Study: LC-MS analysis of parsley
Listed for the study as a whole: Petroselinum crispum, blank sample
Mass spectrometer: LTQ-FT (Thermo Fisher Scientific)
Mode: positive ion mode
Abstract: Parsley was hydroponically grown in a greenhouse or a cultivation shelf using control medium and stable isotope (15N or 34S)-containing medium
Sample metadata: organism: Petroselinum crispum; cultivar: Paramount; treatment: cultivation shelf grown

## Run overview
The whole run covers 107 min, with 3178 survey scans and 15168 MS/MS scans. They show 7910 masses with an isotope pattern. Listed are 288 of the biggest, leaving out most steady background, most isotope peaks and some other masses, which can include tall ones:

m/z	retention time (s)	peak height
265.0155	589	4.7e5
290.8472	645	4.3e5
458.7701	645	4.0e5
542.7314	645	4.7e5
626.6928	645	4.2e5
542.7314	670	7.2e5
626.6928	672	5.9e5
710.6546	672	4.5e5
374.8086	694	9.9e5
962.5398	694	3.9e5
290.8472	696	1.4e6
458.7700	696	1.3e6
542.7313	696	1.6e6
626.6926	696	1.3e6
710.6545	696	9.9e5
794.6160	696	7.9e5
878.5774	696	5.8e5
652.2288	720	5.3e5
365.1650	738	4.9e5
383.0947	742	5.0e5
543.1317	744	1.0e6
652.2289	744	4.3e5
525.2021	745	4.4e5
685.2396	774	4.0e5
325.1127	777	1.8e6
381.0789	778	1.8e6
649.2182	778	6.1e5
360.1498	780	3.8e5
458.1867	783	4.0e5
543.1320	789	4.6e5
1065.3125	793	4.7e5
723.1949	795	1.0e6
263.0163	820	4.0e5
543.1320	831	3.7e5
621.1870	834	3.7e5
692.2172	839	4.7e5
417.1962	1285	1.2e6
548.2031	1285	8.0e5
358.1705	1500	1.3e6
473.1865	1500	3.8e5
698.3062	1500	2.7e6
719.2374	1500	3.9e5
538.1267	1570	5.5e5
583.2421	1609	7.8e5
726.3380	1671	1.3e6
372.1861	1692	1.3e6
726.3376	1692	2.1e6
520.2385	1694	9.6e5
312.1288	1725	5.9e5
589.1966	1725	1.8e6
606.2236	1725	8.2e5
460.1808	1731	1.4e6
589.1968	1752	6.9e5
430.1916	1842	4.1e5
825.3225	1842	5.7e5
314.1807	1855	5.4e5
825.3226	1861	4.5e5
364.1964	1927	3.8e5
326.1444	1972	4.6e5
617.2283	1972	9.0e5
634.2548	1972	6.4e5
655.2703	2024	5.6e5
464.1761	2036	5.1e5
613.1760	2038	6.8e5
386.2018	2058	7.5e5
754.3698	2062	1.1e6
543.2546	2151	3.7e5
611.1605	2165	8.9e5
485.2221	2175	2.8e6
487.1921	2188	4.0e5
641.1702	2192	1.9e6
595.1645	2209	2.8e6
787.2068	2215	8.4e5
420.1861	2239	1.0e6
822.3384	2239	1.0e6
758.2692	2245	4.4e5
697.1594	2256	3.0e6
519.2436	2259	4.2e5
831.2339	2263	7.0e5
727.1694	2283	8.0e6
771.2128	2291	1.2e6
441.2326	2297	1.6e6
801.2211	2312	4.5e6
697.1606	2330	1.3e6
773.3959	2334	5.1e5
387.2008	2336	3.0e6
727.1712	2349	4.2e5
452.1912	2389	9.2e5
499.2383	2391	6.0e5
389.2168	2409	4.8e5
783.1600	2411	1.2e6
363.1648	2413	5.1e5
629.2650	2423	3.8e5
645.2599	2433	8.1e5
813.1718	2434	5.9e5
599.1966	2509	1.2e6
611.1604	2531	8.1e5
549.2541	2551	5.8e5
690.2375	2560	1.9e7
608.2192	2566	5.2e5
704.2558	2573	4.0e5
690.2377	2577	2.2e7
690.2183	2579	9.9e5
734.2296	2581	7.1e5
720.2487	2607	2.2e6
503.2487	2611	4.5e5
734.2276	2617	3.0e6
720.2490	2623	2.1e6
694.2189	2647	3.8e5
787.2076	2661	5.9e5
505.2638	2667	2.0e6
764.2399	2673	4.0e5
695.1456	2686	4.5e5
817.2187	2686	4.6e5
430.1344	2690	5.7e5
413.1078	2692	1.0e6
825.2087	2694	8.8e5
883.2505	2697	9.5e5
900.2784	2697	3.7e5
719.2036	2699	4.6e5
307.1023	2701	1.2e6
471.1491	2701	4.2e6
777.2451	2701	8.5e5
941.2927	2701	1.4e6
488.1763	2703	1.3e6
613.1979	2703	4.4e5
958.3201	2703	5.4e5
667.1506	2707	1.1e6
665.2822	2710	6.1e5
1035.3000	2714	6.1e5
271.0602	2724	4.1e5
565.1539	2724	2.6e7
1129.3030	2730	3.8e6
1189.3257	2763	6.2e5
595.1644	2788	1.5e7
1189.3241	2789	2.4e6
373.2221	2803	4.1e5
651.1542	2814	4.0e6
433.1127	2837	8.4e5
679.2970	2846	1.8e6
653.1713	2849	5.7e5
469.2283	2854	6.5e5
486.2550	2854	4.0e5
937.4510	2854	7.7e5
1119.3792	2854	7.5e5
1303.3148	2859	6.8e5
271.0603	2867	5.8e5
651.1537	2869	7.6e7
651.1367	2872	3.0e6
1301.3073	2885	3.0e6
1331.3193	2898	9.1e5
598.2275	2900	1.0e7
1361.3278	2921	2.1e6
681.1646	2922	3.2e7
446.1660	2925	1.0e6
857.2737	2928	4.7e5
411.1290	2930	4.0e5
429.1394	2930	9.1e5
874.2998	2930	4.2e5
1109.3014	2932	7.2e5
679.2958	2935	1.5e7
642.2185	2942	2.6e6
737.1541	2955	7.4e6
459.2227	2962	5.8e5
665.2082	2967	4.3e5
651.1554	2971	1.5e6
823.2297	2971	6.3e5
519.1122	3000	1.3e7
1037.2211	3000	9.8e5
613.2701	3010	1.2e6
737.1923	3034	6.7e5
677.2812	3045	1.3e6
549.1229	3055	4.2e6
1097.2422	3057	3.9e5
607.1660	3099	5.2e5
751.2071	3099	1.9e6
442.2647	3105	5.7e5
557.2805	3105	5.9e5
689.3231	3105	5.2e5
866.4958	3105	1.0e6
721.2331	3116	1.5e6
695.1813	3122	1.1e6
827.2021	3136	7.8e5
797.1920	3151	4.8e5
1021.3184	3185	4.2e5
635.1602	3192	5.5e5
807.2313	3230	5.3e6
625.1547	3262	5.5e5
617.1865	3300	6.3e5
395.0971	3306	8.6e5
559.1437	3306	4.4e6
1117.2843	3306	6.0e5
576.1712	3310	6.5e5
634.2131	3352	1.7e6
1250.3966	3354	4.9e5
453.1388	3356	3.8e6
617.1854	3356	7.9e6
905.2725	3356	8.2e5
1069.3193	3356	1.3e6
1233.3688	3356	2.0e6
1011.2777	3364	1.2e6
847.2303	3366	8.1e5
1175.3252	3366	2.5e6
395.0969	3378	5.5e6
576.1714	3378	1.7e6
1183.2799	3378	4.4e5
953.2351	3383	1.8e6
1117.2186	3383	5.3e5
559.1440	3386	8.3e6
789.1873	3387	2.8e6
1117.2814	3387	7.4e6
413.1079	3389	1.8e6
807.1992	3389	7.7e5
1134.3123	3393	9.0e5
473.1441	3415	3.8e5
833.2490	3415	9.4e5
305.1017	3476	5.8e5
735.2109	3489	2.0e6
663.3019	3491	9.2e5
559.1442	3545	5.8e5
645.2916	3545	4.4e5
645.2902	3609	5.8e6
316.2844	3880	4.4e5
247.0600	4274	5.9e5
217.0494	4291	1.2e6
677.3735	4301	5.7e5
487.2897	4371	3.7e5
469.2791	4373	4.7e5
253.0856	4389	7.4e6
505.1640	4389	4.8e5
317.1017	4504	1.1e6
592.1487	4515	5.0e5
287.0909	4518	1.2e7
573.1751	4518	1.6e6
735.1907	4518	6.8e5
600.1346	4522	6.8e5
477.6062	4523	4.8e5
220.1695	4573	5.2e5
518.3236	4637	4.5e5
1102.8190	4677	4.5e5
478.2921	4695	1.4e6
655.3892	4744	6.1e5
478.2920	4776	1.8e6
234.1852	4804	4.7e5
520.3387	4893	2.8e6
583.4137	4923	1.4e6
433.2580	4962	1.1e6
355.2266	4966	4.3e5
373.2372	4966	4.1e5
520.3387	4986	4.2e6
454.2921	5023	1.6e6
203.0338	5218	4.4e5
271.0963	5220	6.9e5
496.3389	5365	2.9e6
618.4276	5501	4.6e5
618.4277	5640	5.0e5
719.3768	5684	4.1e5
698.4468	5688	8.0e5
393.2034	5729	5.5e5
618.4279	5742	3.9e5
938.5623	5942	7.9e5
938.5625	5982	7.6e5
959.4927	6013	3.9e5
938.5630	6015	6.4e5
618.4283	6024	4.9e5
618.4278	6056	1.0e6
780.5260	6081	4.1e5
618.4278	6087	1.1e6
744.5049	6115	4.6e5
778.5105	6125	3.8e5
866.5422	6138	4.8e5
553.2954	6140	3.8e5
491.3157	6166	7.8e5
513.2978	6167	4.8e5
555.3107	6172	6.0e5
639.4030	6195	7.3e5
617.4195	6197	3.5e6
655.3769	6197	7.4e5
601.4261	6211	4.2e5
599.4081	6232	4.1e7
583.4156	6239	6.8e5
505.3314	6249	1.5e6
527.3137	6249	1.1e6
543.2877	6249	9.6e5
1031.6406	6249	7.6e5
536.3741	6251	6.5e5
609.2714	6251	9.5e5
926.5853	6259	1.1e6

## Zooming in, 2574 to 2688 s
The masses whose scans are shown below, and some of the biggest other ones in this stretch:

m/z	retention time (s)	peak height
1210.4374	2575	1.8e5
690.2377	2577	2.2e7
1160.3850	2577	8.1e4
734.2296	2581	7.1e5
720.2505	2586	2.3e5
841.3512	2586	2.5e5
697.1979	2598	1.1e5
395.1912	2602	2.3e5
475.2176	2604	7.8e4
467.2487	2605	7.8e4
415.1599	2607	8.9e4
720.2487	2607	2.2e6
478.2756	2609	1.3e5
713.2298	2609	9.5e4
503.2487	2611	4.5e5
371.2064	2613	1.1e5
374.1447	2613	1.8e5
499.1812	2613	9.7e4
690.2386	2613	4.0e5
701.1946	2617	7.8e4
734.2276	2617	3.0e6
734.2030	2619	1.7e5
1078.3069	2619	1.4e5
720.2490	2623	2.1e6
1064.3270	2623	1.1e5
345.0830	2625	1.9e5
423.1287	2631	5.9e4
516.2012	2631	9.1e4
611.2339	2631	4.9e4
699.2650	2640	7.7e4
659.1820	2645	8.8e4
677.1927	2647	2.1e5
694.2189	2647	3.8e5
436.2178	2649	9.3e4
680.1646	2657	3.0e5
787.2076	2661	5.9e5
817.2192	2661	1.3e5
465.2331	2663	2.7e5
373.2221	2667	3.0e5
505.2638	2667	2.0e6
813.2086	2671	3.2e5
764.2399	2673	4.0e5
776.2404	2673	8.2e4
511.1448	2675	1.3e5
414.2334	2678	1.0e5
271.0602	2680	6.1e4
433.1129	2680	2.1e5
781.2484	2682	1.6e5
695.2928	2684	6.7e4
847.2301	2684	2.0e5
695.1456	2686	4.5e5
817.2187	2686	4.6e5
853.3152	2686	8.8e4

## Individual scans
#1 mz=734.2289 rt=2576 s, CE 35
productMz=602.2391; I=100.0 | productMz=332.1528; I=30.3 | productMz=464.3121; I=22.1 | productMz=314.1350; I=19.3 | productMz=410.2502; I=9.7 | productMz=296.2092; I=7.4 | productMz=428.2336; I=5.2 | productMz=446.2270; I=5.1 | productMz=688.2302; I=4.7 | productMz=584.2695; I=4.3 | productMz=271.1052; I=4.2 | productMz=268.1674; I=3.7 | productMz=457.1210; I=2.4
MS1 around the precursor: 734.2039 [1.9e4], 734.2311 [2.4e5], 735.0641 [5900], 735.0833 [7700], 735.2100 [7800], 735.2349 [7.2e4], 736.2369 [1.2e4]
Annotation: Tentative formulas, best first: C26H46N3O17P2+, score 0.88. If right, neutral C26H45N3O17P2, [M+H]+. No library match.

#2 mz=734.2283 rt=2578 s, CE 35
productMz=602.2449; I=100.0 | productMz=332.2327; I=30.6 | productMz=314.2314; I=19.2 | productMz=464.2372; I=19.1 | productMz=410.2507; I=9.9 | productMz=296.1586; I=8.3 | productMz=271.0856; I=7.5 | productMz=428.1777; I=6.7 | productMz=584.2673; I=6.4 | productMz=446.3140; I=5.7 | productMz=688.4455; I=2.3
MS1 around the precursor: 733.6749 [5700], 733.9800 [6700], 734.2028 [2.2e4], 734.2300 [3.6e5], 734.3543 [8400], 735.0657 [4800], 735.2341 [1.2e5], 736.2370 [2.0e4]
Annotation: Tentative formulas, best first: C26H46N3O17P2+, score 0.24. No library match.

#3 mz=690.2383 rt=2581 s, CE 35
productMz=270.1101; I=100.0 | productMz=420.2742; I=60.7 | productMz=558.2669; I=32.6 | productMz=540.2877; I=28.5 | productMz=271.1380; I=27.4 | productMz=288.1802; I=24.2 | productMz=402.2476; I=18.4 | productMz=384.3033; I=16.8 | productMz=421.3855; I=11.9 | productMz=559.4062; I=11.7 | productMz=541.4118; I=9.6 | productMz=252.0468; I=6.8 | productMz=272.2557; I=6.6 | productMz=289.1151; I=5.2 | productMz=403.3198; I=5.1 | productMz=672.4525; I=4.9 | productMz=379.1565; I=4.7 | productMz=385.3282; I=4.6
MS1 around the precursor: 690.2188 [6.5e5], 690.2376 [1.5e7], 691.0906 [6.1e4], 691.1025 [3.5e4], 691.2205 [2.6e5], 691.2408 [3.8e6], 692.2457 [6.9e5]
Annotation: Tentative formulas, best first: C25H46N3O15P2+, score 0.22. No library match.

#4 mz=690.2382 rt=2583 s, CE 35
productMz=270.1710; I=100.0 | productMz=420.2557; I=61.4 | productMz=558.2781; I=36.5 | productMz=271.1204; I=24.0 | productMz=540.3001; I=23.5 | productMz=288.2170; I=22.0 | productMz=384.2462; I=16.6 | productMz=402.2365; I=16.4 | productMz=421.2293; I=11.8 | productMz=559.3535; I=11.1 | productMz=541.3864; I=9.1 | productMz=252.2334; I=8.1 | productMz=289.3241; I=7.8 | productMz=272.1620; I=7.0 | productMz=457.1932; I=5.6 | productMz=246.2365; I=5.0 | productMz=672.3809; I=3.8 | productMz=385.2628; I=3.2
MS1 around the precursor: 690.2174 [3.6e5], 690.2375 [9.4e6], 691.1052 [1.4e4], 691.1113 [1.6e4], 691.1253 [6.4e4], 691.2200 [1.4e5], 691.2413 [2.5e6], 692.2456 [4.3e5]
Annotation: Tentative formulas, best first: C25H46N3O15P2+, score 0.27. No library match.

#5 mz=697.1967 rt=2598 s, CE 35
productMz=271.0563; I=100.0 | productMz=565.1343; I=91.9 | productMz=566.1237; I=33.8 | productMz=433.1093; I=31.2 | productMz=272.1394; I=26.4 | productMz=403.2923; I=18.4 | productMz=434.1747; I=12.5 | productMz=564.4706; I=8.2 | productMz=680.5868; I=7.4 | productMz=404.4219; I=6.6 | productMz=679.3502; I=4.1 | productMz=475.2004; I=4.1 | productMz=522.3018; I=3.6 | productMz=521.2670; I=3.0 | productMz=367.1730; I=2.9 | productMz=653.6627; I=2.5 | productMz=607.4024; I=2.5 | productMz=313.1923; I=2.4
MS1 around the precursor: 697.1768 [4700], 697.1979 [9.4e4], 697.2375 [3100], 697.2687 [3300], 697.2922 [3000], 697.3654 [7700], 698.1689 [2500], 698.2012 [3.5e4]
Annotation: Best ion formula, uncertain: C31H37O18+.

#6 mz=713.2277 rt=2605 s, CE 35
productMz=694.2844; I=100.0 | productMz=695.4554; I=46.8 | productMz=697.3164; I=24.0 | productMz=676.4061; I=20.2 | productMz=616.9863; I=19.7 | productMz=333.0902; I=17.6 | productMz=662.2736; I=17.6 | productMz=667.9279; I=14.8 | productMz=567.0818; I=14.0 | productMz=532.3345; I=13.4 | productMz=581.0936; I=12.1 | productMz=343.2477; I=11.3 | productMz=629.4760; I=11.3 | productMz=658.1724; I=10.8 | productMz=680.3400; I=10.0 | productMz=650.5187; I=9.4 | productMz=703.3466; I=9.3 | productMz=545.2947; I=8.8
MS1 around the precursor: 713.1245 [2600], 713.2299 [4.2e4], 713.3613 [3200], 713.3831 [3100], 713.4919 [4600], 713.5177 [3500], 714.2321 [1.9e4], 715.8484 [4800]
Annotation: Best ion formula, uncertain: C32H41O18+. Some main peaks are unassigned, so the spectrum may be mixed.

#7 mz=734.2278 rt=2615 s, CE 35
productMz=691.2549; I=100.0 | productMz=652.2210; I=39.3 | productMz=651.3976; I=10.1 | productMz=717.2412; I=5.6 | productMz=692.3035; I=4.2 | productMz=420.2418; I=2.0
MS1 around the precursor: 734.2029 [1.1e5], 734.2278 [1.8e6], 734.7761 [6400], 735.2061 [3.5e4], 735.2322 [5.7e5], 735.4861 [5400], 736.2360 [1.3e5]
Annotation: Tentative formulas, best first: C26H46N3O17P2+, score 0.21; C27H45NO20P+, score 0.19. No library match.

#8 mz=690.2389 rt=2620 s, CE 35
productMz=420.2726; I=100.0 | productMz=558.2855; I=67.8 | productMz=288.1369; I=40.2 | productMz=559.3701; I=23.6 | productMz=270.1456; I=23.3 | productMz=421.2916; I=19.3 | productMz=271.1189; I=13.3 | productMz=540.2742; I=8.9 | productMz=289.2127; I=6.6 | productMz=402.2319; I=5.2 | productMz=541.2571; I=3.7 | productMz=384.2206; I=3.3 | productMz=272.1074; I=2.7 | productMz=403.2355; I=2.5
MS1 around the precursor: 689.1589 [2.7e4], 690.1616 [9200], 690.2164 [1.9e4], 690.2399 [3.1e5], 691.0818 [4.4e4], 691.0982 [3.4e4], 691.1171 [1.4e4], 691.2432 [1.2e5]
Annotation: Tentative formulas, best first: C25H46N3O15P2+, score 0.22. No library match.

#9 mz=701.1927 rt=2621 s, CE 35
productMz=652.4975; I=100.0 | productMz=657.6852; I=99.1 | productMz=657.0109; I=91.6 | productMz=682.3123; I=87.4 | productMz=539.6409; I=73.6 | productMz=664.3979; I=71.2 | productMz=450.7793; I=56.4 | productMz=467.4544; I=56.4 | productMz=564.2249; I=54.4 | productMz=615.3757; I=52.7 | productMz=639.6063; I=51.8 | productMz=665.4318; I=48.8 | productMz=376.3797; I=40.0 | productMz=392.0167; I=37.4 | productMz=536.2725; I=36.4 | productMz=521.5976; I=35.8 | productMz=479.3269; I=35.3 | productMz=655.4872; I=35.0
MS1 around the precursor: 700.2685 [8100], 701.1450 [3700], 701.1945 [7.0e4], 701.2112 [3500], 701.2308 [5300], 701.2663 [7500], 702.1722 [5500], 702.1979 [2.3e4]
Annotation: Best ion formula, uncertain: C30H37O19+. Some main peaks are unassigned, so the spectrum may be mixed.

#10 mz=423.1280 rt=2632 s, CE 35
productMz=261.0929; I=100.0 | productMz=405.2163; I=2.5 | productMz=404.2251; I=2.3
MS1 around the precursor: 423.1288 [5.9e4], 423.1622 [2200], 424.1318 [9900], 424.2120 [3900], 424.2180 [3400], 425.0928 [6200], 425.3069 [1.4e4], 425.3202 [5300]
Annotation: Tentative formulas, best first: C22H20FN4O2S+, score 0.26; C14H24N4O9P+, score 0.08. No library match.

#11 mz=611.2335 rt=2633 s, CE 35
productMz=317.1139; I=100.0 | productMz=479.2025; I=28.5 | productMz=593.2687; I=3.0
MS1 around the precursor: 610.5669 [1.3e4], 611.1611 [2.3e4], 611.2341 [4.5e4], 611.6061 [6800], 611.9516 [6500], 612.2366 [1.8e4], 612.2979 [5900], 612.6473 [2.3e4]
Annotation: Tentative formulas, best first: C37H34F3N2OS+, score 0.48. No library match. The spectrum may be mixed.

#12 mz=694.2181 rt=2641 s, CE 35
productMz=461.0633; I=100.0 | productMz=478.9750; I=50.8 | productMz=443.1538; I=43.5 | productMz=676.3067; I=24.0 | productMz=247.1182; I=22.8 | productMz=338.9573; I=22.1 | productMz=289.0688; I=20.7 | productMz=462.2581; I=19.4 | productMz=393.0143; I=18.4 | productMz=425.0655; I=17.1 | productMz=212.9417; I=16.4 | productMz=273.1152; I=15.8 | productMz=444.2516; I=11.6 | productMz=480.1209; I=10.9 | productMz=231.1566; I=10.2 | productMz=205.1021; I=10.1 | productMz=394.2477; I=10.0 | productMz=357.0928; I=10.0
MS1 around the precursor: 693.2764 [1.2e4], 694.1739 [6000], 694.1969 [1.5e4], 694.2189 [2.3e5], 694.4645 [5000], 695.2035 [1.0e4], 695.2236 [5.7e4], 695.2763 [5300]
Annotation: Formula only (level 4): C31H34FN9O5P2, [M+H]+.

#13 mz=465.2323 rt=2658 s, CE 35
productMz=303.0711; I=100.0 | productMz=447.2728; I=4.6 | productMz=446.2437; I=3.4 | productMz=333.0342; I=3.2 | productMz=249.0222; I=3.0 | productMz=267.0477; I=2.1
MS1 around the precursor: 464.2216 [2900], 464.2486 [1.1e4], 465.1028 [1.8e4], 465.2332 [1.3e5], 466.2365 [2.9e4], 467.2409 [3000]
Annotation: Tentative formulas, best first: C20H34N4NaO7+, score 0.11. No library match.

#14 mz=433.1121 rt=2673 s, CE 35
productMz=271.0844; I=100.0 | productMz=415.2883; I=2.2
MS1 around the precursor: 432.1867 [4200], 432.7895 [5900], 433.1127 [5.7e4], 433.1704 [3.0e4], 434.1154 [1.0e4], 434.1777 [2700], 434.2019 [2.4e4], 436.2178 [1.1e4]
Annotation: Best ion formula, uncertain: C21H21O10+. This scan alone may not settle the call. Some main peaks are unassigned, so the spectrum may be mixed.

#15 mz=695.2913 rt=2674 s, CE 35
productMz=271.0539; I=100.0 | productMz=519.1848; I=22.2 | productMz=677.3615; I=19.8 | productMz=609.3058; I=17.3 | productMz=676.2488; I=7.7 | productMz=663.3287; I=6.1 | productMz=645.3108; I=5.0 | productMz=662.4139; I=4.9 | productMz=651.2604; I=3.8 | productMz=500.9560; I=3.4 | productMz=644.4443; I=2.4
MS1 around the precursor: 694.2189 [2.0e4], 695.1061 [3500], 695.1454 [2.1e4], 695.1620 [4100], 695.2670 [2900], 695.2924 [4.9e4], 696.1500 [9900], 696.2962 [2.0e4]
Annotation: Tentative formulas, best first: C42H42F3N2O2S+, score 0.37. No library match.

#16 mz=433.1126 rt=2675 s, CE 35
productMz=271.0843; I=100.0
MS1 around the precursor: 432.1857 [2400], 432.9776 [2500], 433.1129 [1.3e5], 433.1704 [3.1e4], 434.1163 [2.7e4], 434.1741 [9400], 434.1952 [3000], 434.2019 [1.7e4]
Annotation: Best ion formula, uncertain: C21H21O10+. This scan alone may not settle the call. Some main peaks are unassigned, so the spectrum may be mixed.

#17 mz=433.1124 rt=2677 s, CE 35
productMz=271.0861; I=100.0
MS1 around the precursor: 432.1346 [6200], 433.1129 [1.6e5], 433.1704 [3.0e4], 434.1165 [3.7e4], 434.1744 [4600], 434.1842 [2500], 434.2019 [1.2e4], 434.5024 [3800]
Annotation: Best ion formula, uncertain: C21H21O10+. This scan alone may not settle the call. Some main peaks are unassigned, so the spectrum may be mixed.

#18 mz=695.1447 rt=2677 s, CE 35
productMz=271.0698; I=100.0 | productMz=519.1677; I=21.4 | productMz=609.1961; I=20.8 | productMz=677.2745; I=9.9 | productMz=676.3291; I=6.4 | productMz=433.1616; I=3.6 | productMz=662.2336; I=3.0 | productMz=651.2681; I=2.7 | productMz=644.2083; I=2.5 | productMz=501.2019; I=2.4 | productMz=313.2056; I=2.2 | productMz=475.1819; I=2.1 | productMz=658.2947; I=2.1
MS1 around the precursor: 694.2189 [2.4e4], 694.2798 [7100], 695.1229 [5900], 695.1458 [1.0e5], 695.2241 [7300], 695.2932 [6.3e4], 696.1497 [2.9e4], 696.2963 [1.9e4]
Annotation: Tentative formulas, best first: C22H37N2O19P2+, score 0.17. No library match.

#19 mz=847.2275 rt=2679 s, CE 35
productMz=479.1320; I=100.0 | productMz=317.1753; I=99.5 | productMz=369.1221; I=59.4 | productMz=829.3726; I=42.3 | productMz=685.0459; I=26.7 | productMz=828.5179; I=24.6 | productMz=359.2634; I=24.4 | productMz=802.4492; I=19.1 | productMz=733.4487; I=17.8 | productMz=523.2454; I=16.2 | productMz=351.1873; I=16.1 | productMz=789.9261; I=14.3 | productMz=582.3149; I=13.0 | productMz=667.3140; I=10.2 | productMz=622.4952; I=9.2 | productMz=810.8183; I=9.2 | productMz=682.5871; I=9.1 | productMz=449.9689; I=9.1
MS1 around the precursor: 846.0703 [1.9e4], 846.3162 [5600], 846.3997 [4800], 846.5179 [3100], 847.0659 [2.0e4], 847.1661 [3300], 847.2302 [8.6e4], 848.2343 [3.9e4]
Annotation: Best ion formula, uncertain: C39H43O21+. Some main peaks are unassigned, so the spectrum may be mixed.

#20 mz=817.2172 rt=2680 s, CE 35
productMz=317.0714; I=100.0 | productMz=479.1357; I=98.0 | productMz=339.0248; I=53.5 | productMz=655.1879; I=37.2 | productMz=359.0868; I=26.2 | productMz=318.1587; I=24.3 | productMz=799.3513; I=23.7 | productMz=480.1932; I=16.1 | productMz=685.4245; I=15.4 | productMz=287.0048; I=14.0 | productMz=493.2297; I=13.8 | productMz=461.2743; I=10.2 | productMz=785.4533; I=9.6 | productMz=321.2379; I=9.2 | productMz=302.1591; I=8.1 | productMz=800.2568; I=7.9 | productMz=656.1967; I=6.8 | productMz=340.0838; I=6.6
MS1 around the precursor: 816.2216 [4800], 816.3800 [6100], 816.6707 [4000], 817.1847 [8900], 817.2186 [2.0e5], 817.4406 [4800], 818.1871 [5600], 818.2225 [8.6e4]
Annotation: Best ion formula, uncertain: C38H41O20+. (p = 0.89)

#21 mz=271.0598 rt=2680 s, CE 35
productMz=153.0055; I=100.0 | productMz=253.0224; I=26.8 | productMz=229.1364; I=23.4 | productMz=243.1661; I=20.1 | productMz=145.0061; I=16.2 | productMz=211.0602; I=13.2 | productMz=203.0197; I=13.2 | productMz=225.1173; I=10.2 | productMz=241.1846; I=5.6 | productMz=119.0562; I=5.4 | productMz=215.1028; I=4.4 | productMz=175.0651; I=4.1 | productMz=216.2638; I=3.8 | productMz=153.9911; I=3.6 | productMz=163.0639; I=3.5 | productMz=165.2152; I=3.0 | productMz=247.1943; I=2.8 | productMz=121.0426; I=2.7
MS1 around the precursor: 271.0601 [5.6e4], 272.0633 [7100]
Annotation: Best ion formula, uncertain: C15H11O5+. This scan alone may not settle the call. Some main peaks are unassigned, so the spectrum may be mixed.

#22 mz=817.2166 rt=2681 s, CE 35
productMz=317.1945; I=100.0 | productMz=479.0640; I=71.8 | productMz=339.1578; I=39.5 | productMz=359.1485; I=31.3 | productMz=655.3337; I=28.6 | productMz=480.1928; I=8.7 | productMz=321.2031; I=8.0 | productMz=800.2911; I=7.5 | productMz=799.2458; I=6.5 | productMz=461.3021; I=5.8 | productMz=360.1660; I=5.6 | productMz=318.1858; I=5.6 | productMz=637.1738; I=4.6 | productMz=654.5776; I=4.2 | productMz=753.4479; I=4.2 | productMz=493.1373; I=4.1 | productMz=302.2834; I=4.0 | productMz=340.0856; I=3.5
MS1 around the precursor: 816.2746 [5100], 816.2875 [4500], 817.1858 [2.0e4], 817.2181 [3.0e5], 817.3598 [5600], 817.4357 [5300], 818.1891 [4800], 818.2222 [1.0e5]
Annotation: Best ion formula, uncertain: C38H41O20+. This scan alone may not settle the call. (p = 0.87)

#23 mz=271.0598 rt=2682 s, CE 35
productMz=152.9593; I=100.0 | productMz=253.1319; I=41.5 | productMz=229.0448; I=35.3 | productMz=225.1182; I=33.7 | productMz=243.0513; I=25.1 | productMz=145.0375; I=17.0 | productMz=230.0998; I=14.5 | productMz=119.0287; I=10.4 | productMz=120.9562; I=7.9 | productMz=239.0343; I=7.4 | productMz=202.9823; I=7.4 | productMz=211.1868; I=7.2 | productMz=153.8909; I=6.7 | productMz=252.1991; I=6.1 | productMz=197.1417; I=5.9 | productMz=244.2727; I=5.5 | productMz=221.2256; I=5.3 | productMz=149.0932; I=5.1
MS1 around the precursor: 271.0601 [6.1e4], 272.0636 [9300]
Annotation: Best ion formula, uncertain: C15H11O5+. This scan alone may not settle the call. Some main peaks are unassigned, so the spectrum may be mixed.

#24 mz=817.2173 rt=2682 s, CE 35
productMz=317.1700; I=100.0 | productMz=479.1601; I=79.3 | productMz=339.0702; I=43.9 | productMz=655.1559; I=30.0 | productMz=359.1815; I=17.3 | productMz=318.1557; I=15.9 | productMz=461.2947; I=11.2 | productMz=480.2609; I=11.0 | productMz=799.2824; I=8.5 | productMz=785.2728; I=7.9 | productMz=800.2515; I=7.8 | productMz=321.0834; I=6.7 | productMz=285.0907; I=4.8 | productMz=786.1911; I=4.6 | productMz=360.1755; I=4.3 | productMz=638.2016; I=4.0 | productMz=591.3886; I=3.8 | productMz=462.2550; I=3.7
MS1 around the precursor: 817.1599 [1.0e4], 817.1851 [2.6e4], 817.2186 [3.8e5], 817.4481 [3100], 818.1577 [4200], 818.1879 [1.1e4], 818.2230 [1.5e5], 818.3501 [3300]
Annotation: Best ion formula, uncertain: C38H41O20+. This scan alone may not settle the call.

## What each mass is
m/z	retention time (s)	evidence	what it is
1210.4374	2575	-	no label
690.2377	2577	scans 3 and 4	no label
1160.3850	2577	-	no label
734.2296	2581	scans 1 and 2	no label
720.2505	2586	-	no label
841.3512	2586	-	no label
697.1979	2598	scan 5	tentatively C31H37O18+
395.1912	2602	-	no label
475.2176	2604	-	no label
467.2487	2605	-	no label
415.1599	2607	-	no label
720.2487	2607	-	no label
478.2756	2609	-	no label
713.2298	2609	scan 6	tentatively C32H41O18+ (the spectrum may be mixed)
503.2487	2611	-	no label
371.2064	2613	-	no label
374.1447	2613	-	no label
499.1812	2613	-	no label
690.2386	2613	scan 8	no label
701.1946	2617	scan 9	tentatively C30H37O19+ (the spectrum may be mixed)
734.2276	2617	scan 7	no label
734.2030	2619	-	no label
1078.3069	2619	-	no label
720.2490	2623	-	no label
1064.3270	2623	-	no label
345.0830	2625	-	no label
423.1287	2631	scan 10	no label
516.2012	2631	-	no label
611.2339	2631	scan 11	no label
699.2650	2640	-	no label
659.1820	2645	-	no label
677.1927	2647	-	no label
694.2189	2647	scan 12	probably C31H34FN9O5P2 [M+H]+
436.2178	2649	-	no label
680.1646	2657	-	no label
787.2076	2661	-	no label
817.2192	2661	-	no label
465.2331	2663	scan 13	no label
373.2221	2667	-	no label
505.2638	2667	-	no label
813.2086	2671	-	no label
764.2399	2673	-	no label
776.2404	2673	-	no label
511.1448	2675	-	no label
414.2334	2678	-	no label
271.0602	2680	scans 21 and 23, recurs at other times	tentatively C15H11O5+ (the spectrum may be mixed) (perhaps background, or a peak's tail)
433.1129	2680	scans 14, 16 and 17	tentatively C21H21O10+ (the spectrum may be mixed)
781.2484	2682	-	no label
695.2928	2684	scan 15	no label
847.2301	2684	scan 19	tentatively C39H43O21+ (the spectrum may be mixed)
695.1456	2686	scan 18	no label
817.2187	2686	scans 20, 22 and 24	tentatively C38H41O20+
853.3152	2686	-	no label